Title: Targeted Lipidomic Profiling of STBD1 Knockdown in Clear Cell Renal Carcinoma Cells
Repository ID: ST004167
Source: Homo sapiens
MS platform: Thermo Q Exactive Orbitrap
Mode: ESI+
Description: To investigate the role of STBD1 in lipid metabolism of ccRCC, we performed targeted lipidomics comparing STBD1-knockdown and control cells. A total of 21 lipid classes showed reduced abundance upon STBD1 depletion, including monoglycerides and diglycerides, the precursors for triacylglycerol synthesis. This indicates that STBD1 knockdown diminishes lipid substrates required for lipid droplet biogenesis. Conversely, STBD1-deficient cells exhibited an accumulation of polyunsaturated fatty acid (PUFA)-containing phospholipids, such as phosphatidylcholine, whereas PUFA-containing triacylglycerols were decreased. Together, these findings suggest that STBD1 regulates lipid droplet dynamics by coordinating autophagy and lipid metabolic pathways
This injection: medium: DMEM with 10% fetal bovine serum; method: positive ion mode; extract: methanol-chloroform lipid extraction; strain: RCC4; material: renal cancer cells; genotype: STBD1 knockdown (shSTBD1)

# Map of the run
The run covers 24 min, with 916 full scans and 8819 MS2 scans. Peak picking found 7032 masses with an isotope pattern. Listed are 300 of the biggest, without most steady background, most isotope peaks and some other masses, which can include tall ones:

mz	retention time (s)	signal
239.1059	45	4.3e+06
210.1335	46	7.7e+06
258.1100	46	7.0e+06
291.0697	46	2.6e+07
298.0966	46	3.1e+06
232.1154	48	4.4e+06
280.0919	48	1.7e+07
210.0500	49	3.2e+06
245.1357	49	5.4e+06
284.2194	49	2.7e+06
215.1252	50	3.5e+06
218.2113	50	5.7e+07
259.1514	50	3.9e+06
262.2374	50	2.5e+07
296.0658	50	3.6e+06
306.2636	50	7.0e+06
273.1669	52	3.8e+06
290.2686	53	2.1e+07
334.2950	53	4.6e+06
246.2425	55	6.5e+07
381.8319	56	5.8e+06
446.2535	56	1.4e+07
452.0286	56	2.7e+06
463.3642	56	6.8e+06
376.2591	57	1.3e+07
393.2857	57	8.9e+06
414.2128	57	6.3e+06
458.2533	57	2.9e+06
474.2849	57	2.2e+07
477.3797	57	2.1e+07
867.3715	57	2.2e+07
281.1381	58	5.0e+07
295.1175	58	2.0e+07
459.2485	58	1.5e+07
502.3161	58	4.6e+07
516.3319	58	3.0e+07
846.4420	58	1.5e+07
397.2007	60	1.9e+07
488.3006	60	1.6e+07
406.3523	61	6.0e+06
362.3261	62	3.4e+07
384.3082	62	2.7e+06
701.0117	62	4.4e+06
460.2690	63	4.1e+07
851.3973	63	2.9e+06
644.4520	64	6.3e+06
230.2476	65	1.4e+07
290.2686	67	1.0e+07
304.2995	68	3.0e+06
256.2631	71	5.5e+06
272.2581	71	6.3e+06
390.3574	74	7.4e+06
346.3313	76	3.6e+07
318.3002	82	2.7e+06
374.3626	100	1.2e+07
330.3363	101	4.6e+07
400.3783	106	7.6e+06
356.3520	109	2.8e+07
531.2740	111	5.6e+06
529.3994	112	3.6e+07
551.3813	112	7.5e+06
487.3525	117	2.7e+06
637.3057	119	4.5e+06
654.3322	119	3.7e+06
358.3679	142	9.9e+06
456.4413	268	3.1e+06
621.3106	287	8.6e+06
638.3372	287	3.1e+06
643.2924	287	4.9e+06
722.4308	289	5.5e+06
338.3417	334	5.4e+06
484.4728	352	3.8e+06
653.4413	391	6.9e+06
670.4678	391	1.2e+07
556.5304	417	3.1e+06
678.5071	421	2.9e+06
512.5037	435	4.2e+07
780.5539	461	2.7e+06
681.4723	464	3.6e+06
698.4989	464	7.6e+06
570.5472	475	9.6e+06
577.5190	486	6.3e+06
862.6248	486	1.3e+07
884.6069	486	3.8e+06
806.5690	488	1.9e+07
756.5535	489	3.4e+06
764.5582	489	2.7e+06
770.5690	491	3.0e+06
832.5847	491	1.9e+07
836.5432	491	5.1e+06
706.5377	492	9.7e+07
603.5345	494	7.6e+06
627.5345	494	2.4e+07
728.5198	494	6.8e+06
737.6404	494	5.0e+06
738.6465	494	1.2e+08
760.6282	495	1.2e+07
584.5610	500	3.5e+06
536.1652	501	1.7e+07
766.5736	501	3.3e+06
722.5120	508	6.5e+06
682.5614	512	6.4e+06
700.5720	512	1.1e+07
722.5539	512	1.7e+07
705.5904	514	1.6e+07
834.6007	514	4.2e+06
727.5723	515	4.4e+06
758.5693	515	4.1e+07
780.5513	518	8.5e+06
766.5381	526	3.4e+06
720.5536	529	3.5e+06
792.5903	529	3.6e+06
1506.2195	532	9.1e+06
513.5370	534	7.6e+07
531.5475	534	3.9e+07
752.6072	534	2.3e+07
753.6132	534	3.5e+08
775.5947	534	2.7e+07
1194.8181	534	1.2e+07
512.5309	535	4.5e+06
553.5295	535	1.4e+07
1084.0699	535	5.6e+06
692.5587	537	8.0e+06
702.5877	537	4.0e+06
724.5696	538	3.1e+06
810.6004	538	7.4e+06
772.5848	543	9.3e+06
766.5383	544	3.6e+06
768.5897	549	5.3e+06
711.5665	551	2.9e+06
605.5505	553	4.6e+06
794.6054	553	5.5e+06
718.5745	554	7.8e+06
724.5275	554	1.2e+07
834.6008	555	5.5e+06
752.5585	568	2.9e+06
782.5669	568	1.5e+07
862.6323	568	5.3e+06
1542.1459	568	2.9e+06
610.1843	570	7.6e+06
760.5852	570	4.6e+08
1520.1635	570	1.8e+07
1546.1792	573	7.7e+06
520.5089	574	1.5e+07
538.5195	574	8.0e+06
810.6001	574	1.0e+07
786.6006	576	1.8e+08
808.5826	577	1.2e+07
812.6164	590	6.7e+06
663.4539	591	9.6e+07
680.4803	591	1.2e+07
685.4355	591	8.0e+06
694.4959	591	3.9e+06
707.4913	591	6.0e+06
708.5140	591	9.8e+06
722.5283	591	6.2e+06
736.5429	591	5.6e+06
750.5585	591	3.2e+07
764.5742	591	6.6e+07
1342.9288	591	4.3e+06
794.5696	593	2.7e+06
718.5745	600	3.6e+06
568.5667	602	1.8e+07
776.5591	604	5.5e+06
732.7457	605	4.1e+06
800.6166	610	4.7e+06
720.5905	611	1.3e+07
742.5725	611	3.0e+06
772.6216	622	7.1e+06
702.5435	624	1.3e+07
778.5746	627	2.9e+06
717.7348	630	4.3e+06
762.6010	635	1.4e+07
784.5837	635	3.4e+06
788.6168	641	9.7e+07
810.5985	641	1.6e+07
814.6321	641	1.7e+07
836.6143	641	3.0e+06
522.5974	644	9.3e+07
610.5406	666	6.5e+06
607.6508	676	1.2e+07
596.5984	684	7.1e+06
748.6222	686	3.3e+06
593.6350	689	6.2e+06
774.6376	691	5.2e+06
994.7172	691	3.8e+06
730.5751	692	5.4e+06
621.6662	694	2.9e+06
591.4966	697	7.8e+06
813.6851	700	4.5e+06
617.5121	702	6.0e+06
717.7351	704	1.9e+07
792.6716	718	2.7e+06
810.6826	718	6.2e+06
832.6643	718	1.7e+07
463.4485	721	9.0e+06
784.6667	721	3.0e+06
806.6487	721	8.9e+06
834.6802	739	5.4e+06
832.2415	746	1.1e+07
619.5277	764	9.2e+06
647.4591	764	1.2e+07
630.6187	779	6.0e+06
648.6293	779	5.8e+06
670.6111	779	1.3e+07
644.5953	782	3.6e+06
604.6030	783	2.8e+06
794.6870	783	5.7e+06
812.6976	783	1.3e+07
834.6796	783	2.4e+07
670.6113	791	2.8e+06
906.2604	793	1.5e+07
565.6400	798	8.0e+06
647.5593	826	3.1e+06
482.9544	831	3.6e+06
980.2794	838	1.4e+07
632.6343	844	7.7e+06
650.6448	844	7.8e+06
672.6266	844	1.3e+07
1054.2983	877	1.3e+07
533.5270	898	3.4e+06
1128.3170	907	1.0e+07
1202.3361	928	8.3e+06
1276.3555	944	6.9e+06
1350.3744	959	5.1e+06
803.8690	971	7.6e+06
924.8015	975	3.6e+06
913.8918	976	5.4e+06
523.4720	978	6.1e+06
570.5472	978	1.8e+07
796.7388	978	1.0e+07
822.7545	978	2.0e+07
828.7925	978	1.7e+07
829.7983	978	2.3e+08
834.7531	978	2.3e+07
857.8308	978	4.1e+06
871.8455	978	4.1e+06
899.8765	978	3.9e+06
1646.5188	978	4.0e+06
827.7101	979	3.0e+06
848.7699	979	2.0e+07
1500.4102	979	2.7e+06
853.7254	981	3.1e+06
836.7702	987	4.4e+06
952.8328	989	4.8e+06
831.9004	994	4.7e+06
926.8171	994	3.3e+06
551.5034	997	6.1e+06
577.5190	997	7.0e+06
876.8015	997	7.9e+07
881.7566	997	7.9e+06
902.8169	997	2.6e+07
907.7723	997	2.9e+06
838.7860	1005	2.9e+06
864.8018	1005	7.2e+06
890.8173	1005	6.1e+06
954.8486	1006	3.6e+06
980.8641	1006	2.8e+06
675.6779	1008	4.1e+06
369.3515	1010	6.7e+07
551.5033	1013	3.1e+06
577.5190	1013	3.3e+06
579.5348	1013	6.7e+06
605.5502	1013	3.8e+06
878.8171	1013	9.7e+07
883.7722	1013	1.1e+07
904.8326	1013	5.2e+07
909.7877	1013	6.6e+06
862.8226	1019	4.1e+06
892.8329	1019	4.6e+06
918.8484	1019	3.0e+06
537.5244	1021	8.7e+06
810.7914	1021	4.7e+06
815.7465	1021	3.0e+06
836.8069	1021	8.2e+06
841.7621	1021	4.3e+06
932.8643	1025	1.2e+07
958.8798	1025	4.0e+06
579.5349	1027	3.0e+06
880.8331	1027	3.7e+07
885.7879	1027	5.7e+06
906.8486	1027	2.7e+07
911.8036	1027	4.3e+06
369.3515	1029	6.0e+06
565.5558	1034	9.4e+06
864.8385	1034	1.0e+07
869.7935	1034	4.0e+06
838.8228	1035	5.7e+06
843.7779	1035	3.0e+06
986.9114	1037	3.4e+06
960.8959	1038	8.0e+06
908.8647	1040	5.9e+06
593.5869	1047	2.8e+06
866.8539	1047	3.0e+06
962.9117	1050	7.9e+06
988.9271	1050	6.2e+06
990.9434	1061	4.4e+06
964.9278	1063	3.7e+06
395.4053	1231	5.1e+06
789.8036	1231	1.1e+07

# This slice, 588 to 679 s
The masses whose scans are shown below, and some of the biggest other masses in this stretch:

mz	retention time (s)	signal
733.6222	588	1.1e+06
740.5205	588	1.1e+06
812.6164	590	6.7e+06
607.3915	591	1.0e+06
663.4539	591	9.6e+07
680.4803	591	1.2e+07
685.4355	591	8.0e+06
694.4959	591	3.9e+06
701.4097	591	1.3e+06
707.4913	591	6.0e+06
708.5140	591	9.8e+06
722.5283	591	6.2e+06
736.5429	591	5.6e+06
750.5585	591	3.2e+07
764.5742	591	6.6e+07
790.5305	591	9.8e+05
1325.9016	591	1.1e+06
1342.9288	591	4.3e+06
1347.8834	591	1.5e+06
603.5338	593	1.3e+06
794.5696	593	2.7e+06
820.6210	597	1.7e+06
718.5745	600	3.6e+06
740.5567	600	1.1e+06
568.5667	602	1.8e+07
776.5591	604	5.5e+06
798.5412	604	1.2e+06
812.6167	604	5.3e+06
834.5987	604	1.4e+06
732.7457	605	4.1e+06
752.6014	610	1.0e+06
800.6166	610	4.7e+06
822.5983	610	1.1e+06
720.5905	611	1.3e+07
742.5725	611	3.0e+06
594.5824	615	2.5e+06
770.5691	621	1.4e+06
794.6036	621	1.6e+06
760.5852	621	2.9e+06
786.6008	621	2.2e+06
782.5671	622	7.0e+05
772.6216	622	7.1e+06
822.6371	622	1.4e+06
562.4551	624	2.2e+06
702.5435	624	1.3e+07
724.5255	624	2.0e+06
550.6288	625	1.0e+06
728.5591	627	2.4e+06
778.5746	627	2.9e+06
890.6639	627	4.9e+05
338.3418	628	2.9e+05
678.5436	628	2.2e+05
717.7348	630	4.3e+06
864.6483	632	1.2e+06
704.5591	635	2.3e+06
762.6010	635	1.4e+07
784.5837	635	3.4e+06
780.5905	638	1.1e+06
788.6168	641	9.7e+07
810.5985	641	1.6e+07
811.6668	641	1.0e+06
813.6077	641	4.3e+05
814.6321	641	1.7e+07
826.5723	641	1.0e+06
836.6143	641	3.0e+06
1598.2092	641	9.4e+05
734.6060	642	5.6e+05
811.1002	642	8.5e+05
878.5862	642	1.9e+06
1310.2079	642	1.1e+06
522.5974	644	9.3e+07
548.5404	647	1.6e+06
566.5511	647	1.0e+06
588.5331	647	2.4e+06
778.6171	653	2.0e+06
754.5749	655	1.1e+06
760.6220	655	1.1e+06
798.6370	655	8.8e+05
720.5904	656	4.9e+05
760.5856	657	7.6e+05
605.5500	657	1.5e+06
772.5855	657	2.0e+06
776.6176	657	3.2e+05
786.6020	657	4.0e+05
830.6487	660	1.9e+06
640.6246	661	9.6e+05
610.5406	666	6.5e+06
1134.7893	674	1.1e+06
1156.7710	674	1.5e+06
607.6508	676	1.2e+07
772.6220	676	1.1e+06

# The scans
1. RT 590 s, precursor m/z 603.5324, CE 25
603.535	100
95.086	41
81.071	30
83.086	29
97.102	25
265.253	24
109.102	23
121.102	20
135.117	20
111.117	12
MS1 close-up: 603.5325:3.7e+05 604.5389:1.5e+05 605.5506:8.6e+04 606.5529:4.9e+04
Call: The ion is C39H71O4+.
Annotated peaks:
81.071: C6H9+
83.086: C6H11+
95.086: C7H11+
97.102: C7H13+
109.102: C8H13+
111.117: C8H15+
121.102: C9H13+
135.117: C10H15+
603.535: C39H71O4+ precursor

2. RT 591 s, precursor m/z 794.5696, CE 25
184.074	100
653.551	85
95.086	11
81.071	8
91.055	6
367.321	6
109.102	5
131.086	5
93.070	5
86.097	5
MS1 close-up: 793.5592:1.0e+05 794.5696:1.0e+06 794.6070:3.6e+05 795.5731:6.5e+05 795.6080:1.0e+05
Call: The ion is C45H81NO8P+.
Annotated peaks:
81.071: C6H9+
86.097: C5H12N+
91.055: C7H7+
93.070: C7H9+
95.086: C7H11+
109.102: C8H13+
131.086: C10H11+
184.074: C5H15NO4P+
367.321: C23H43O3+

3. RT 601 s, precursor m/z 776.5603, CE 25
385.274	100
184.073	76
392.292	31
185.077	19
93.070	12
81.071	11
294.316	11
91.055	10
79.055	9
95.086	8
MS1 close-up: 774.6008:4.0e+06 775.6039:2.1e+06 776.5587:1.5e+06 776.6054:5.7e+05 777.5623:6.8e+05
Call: The ion is C45H79NO7P+.
Annotated peaks:
79.055: C6H7+
81.071: C6H9+
91.055: C7H7+
93.070: C7H9+
95.086: C7H11+
184.073: C5H15NO4P+
385.274: C18H42O6P+

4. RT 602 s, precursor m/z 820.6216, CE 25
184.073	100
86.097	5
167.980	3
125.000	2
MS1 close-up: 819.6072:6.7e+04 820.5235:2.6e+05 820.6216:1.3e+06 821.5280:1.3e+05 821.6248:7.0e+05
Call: Level 3: PC O-40:6 | C48H86NO7P | [M+H]+.
Annotated peaks:
86.097: C5H12N+
184.073: C5H15NO4P+

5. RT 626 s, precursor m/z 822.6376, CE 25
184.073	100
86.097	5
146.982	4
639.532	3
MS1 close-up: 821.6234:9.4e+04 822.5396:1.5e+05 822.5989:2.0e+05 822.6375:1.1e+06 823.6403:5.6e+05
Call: C48H89NO7P+; most likely C48H88NO7P as [M+H]+. No structure assigned.
Annotated peaks:
86.097: C5H12N+
184.073: C5H15NO4P+

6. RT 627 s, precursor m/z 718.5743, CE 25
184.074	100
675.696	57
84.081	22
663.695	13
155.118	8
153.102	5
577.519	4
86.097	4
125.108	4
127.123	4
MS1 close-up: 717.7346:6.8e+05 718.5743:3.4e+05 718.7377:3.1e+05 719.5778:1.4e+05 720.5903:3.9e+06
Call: ether phosphatidylcholine; PC O-32:1; C40H80NO7P; [M+H]+.
Annotated peaks:
84.081: C5H10N+
184.074: C5H15NO4P+

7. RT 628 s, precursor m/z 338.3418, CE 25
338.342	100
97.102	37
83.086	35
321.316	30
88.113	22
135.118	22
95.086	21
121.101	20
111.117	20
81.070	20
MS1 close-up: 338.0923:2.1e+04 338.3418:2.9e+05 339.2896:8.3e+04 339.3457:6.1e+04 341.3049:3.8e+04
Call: The ion is C22H44NO+.
Annotated peaks:
81.070: C6H9+
83.086: C6H11+
88.113: C5H14N+
95.086: C7H11+
97.102: C7H13+
111.117: C8H15+
121.101: C9H13+
135.118: C10H15+
321.316: C22H41O+ (loss of NH3)
338.342: C22H44NO+ precursor

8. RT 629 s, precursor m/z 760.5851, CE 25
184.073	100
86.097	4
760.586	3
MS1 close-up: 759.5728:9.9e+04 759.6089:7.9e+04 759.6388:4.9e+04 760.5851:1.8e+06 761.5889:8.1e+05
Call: C42H83NO8P+; most likely C42H82NO8P as [M+H]+. No structure assigned.
Annotated peaks:
86.097: C5H12N+
184.073: C5H15NO4P+
760.586: C42H83NO8P+ precursor

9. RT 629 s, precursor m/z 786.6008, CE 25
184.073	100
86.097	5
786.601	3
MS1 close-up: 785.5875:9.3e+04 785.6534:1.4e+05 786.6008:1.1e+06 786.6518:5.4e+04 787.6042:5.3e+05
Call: The ion is C44H85NO8P+.
Annotated peaks:
86.097: C5H12N+
184.073: C5H15NO4P+
786.601: C44H85NO8P+ precursor

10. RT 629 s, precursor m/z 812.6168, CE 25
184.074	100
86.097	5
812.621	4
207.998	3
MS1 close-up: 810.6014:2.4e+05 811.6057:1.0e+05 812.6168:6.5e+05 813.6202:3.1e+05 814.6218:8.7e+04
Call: Level 3: PC 38:3 | C46H86NO8P | [M+H]+.
Annotated peaks:
86.097: C5H12N+
184.074: C5H15NO4P+
812.621: C46H87NO8P+ precursor

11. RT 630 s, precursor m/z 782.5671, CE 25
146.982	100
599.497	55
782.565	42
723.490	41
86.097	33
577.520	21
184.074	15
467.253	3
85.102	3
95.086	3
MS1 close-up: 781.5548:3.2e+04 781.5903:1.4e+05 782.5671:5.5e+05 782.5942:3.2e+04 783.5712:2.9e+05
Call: Lipid PC 34:1 (C42H82NO8P, [M+Na]+); chains and positions are not fixed.
Annotated peaks:
86.097: C5H12N+
146.982: C2H5NaO4P+
782.565: C42H82NNaO8P+ precursor

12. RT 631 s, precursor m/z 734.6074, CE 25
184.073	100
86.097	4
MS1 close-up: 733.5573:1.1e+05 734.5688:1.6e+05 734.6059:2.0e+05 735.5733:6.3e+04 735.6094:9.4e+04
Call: Lipid: PC O-33:0 (C41H84NO7P, [M+H]+).
Annotated peaks:
184.073: C5H15NO4P+

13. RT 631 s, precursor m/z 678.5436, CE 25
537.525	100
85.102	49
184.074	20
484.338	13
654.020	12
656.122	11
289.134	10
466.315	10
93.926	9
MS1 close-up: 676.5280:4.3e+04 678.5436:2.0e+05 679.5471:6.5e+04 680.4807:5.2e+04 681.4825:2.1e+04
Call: The ion is C37H77NO7P+.

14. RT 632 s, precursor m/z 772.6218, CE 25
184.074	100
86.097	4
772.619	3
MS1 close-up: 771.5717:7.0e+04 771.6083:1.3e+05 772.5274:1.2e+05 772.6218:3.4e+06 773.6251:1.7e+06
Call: Lipid PC O-36:2 (C44H86NO7P, [M+H]+); chains and positions are not fixed.
Annotated peaks:
86.097: C5H12N+
184.074: C5H15NO4P+
772.619: C44H87NO7P+ precursor

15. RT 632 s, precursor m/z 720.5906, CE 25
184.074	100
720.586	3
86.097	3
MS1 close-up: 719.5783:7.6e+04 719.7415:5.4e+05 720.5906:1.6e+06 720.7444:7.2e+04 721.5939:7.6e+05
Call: The ion is C40H83NO7P+.
Annotated peaks:
184.074: C5H15NO4P+
720.586: C40H83NO7P+ precursor

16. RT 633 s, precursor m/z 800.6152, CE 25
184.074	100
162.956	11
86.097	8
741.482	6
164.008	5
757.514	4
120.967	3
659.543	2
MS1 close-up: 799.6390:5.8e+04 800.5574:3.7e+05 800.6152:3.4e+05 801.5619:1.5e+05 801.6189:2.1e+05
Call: Best ion formula, uncertain: C45H87NO8P+.
Annotated peaks:
86.097: C5H12N+
184.074: C5H15NO4P+

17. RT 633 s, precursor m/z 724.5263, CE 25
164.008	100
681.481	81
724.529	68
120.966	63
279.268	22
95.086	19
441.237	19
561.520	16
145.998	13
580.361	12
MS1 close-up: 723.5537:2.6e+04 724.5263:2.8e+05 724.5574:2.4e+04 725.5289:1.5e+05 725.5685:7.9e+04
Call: C39H76NNaO7P+; most likely C39H76NO7P as [M+Na]+. No structure assigned. Likely class: Glycerophospholipids.
Annotated peaks:
95.086: C7H11+
145.998: C2H6NNaO3P+
164.008: C2H8NNaO4P+
279.268: C17H36NaO+
724.529: C39H76NNaO7P+ precursor

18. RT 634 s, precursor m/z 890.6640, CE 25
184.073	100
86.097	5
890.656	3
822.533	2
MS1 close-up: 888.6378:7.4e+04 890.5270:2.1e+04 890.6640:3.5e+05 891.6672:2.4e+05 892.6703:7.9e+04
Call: Lipid PC 44:6 (C52H92NO8P, [M+H]+); chains and positions are not fixed.
Annotated peaks:
86.097: C5H12N+
184.073: C5H15NO4P+

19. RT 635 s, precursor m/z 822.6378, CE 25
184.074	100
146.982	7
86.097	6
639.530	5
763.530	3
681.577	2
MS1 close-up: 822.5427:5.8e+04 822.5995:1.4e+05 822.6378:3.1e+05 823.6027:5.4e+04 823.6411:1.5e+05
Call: C48H89NO7P+; most likely C48H88NO7P as [M+H]+. No structure assigned.
Annotated peaks:
86.097: C5H12N+
184.074: C5H15NO4P+

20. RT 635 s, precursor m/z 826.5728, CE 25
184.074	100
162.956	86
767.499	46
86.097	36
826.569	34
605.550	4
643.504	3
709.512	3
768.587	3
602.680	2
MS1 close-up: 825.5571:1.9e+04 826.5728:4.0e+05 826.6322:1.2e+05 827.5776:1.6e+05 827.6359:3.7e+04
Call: Lipid PC 36:1 (C44H86NO8P, [M+K]+); chains and positions are not fixed. This ion alone may not settle the call.
Annotated peaks:
86.097: C5H12N+
162.956: C2H5KO4P+
826.569: C44H86KNO8P+ precursor

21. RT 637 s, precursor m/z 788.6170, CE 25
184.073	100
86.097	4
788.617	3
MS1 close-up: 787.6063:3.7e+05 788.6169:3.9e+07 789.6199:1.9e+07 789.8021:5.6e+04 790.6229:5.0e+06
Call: Appears at about the same time as scan 20, and together they fit one molecule, C44H86NO8P, as [M+K]+ there and [M+H]+ here. The ion is then C44H87NO8P+.
Annotated peaks:
86.097: C5H12N+
184.073: C5H15NO4P+
788.617: C44H87NO8P+ precursor

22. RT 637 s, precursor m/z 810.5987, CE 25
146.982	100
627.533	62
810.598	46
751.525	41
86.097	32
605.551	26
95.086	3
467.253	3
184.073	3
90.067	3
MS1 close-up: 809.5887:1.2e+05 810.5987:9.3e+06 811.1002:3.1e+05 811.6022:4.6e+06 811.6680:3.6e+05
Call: Elutes with scan 20, and the two masses fit one molecule, C44H86NO8P, as [M+K]+ there and [M+Na]+ here. Lipid PC 36:1 (C44H86NO8P, [M+Na]+); chains and positions are not fixed. This ion alone may not settle the call.
Annotated peaks:
86.097: C5H12N+
146.982: C2H5NaO4P+
605.551: C37H74NaO4+
810.598: C44H86NNaO8P+ precursor

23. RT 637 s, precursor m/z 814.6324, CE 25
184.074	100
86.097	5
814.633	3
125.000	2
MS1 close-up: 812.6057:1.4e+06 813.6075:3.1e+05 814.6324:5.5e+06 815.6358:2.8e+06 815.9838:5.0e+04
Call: C46H89NO8P+; most likely C46H88NO8P as [M+H]+. No structure assigned.
Annotated peaks:
86.097: C5H12N+
184.074: C5H15NO4P+
814.633: C46H89NO8P+ precursor

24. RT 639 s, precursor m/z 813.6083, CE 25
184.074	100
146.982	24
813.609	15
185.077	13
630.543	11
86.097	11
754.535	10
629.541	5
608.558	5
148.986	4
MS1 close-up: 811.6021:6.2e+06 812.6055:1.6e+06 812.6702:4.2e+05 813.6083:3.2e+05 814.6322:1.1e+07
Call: Best ion formula, uncertain: C45H86N2O8P+.
Annotated peaks:
86.097: C5H12N+
184.074: C5H15NO4P+
629.541: C36H74N2O4P+ (loss of C9H12O4)
813.609: C45H86N2O8P+ precursor

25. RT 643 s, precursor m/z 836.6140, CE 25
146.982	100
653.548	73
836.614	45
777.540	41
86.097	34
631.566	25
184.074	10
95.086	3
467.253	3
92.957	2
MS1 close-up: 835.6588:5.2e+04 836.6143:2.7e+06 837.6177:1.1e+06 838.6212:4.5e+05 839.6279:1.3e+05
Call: Appears at about the same time as scan 23, and together they fit one molecule, C46H88NO8P, as [M+H]+ there and [M+Na]+ here. Lipid PC 38:2 (C46H88NO8P, [M+Na]+); chains and positions are not fixed. This ion alone may not settle the call.
Annotated peaks:
86.097: C5H12N+
146.982: C2H5NaO4P+
631.566: C39H76NaO4+
836.614: C46H88NNaO8P+ precursor

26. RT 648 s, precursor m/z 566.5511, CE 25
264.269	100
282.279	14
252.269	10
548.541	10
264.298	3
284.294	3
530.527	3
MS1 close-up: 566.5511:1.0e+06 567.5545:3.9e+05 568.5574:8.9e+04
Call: Best ion formula, uncertain: C36H72NO3+. This ion alone may not settle the call.

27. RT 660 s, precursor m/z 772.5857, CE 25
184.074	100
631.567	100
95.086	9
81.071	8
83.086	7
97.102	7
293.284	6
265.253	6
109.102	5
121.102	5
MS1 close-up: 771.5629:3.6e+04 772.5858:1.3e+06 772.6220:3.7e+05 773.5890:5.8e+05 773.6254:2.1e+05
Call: The ion is C43H83NO8P+. Likely class: Glycerophospholipids.
Annotated peaks:
81.071: C6H9+
83.086: C6H11+
95.086: C7H11+
97.102: C7H13+
109.102: C8H13+
121.102: C9H13+
184.074: C5H15NO4P+

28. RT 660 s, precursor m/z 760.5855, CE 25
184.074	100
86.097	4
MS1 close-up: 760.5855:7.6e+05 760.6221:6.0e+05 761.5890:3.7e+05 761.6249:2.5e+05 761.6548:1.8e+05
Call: C42H83NO8P+; most likely C42H82NO8P as [M+H]+. No structure assigned.
Annotated peaks:
184.074: C5H15NO4P+

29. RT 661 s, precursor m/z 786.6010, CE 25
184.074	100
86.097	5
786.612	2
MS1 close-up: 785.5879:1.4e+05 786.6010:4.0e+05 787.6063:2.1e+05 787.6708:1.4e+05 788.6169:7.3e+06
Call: The ion is C44H85NO8P+. Likely class: Glycerophospholipids.
Annotated peaks:
86.097: C5H12N+
184.074: C5H15NO4P+
786.612: C44H85NO8P+ precursor

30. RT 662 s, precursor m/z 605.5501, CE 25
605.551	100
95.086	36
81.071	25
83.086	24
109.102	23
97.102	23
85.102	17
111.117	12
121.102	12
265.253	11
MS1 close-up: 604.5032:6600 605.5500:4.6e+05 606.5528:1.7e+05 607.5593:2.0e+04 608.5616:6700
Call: The ion is C39H73O4+.
Annotated peaks:
81.071: C6H9+
83.086: C6H11+
85.102: C6H13+
95.086: C7H11+
97.102: C7H13+
109.102: C8H13+
111.117: C8H15+
121.102: C9H13+
605.551: C39H73O4+ precursor

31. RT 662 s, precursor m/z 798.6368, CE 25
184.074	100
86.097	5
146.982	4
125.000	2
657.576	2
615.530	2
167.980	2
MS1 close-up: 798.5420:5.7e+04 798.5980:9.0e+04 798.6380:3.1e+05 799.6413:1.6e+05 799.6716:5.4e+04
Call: C46H89NO7P+; most likely C46H88NO7P as [M+H]+. No structure assigned. Likely class: Glycerophospholipids.
Annotated peaks:
86.097: C5H12N+
184.074: C5H15NO4P+

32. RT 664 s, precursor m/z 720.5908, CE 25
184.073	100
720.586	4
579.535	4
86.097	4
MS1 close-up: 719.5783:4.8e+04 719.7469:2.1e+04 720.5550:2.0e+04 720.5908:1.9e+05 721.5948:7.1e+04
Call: Lipid: PC O-32:0 (C40H82NO7P, [M+H]+).
Annotated peaks:
184.073: C5H15NO4P+
720.586: C40H83NO7P+ precursor

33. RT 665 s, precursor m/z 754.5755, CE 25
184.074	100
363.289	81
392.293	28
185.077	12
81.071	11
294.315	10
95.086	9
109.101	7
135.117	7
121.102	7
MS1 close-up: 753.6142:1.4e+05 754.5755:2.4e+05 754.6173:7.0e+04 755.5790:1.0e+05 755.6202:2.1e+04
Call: The ion is C43H81NO7P+.
Annotated peaks:
81.071: C6H9+
95.086: C7H11+
109.101: C8H13+
121.102: C9H13+
135.117: C10H15+
184.074: C5H15NO4P+
392.293: C20H43NO4P+

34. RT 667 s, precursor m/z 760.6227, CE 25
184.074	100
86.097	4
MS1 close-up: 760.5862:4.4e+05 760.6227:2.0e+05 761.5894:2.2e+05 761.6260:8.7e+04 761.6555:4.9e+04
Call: Lipid PC O-35:1 (C43H86NO7P, [M+H]+); chains and positions are not fixed.
Annotated peaks:
184.074: C5H15NO4P+

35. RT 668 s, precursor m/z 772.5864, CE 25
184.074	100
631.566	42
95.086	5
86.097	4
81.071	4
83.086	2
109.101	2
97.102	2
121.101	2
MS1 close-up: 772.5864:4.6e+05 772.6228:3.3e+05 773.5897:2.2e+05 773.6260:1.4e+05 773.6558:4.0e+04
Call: The ion is C43H83NO8P+.
Annotated peaks:
95.086: C7H11+
184.074: C5H15NO4P+

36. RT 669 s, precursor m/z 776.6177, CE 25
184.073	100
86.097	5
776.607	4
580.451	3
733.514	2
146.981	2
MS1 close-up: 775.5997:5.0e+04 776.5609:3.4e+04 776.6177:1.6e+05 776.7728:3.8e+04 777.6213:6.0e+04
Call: Lipid PC 35:0 (C43H86NO8P, [M+H]+); chains and positions are not fixed.
Annotated peaks:
86.097: C5H12N+
184.073: C5H15NO4P+

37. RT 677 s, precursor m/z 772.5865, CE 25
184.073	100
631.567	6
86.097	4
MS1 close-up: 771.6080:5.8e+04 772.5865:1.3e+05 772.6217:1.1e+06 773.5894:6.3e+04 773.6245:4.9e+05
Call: The ion is C43H83NO8P+. Likely class: Glycerophospholipids.
Annotated peaks:
86.097: C5H12N+
184.073: C5H15NO4P+

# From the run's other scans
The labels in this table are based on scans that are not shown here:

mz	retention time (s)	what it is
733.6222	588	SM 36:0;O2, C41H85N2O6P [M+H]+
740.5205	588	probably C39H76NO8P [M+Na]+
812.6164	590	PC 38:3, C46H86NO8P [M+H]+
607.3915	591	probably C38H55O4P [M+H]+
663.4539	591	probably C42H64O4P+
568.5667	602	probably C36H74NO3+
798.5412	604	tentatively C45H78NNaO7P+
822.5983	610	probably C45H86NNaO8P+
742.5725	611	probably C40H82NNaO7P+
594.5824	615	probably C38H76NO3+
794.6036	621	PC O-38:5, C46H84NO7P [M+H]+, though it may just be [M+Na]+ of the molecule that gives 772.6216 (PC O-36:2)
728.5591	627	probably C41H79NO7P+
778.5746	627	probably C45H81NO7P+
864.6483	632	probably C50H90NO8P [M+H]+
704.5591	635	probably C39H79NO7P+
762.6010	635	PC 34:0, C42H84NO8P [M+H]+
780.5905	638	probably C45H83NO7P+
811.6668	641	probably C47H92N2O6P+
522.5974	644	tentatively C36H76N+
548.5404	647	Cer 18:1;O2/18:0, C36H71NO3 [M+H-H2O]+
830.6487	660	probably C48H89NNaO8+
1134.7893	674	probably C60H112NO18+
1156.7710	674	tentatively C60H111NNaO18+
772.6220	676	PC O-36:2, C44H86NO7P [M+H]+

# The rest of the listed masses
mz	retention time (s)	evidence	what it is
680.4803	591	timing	probably [M+NH4]+ of the molecule that gives 663.4539 (C42H63O4P)
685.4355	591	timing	probably [M+Na]+ of the molecule that gives 663.4539 (C42H63O4P)
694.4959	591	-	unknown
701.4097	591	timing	probably [M+K]+ of the molecule that gives 663.4539 (C42H63O4P)
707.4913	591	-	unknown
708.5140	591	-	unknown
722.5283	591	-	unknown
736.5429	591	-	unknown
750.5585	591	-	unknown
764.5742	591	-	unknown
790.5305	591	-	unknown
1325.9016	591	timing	probably [2M+H]+ of the molecule that gives 663.4539 (C42H63O4P)
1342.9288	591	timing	probably [2M+NH4]+ of the molecule that gives 663.4539 (C42H63O4P)
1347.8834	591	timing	probably [2M+Na]+ of the molecule that gives 663.4539 (C42H63O4P)
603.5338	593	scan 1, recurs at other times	C39H71O4+ (perhaps background, or a peak's tail)
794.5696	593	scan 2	C45H81NO8P+
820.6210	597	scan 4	PC O-40:6, C48H86NO7P [M+H]+
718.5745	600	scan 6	PC O-32:1, C40H80NO7P [M+H]+
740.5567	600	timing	probably [M+Na]+ of the molecule that gives 718.5745 (PC O-32:1)
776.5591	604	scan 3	C45H79NO7P+
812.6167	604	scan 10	PC 38:3, C46H86NO8P [M+H]+
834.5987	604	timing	probably [M+Na]+ of the molecule that gives 812.6167 (PC 38:3)
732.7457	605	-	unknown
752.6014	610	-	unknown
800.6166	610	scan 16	tentatively C45H87NO8P+
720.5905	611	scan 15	C40H83NO7P+
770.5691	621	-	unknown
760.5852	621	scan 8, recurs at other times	probably C42H82NO8P [M+H]+ (perhaps background, or a peak's tail)
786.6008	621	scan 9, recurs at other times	C44H85NO8P+ (perhaps background, or a peak's tail)
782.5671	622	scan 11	PC 34:1, C42H82NO8P [M+Na]+
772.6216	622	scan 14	PC O-36:2, C44H86NO7P [M+H]+
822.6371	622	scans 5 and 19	probably C48H88NO7P [M+H]+
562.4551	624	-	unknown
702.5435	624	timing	probably [M+H]+ of the molecule that gives 724.5255 (C39H76NO7P)
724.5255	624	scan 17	probably C39H76NO7P [M+Na]+
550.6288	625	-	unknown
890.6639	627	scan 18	PC 44:6, C52H92NO8P [M+H]+
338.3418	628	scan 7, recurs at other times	C22H44NO+ (perhaps background, or a peak's tail)
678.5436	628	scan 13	probably C37H77NO7P+
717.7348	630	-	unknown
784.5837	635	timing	probably [M+Na]+ of the molecule that gives 762.6010 (PC 34:0)
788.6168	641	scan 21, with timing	probably [M+H]+ of the molecule that gives 810.5985 (likely PC 36:1)
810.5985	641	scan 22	likely PC 36:1, C44H86NO8P [M+Na]+
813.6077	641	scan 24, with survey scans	probably an isotope peak of 810.5985, and not the ion that its scan alone suggests
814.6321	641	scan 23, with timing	probably [M+H]+ of the molecule that gives 836.6143 (likely PC 38:2)
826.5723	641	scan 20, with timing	probably [M+K]+ of the molecule that gives 810.5985 (likely PC 36:1)
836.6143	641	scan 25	likely PC 38:2, C46H88NO8P [M+Na]+
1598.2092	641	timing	probably [2M+Na]+ of the molecule that gives 810.5985 (likely PC 36:1)
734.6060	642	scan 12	PC O-33:0, C41H84NO7P [M+H]+
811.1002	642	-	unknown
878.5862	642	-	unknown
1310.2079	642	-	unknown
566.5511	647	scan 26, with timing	probably [M+H]+ of the molecule that gives 548.5404 (Cer 18:1;O2/18:0)
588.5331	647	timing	probably [M+Na]+ of the molecule that gives 548.5404 (Cer 18:1;O2/18:0)
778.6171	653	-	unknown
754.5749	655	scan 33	C43H81NO7P+
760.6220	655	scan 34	PC O-35:1, C43H86NO7P [M+H]+
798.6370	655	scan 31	probably C46H88NO7P [M+H]+
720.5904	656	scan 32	PC O-32:0, C40H82NO7P [M+H]+
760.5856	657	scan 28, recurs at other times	probably C42H82NO8P [M+H]+ (perhaps background, or a peak's tail)
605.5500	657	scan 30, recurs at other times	C39H73O4+ (perhaps background, or a peak's tail)
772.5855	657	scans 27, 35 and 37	C43H83NO8P+
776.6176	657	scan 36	PC 35:0, C43H86NO8P [M+H]+
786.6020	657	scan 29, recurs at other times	C44H85NO8P+ (perhaps background, or a peak's tail)
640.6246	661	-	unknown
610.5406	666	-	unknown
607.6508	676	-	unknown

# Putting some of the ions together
- At 591 s, 7 masses probably come from one molecule, C42H63O4P: 663.4539 [M+H]+, 685.4355 [M+Na]+, 680.4803 [M+NH4]+, 701.4097 [M+K]+, 1325.9016 [2M+H]+, 1347.8834 [2M+Na]+ and 1342.9288 [2M+NH4]+.
- At 600 s, 2 masses probably come from one molecule, PC O-32:1 (C40H80NO7P): 718.5745 [M+H]+ and 740.5567 [M+Na]+.
- At 604 s, 2 masses probably come from one molecule, PC 38:3 (C46H86NO8P): 812.6167 [M+H]+ and 834.5987 [M+Na]+.
- At 624 s, 2 masses probably come from one molecule, C39H76NO7P: 724.5255 [M+Na]+ and 702.5435 [M+H]+.
- At 635 s, 2 masses probably come from one molecule, PC 34:0 (C42H84NO8P): 762.6010 [M+H]+ and 784.5837 [M+Na]+.
- At 641 s, 4 masses probably come from one molecule, likely PC 36:1 (C44H86NO8P): 810.5985 [M+Na]+, 788.6168 [M+H]+, 826.5723 [M+K]+ and 1598.2092 [2M+Na]+.
- At 641 s, 2 masses probably come from one molecule, likely PC 38:2 (C46H88NO8P): 836.6143 [M+Na]+ and 814.6321 [M+H]+.
- At 647 s, 3 masses probably come from one molecule, Cer 18:1;O2/18:0 (C36H71NO3): 548.5404 [M+H-H2O]+, 566.5511 [M+H]+ and 588.5331 [M+Na]+.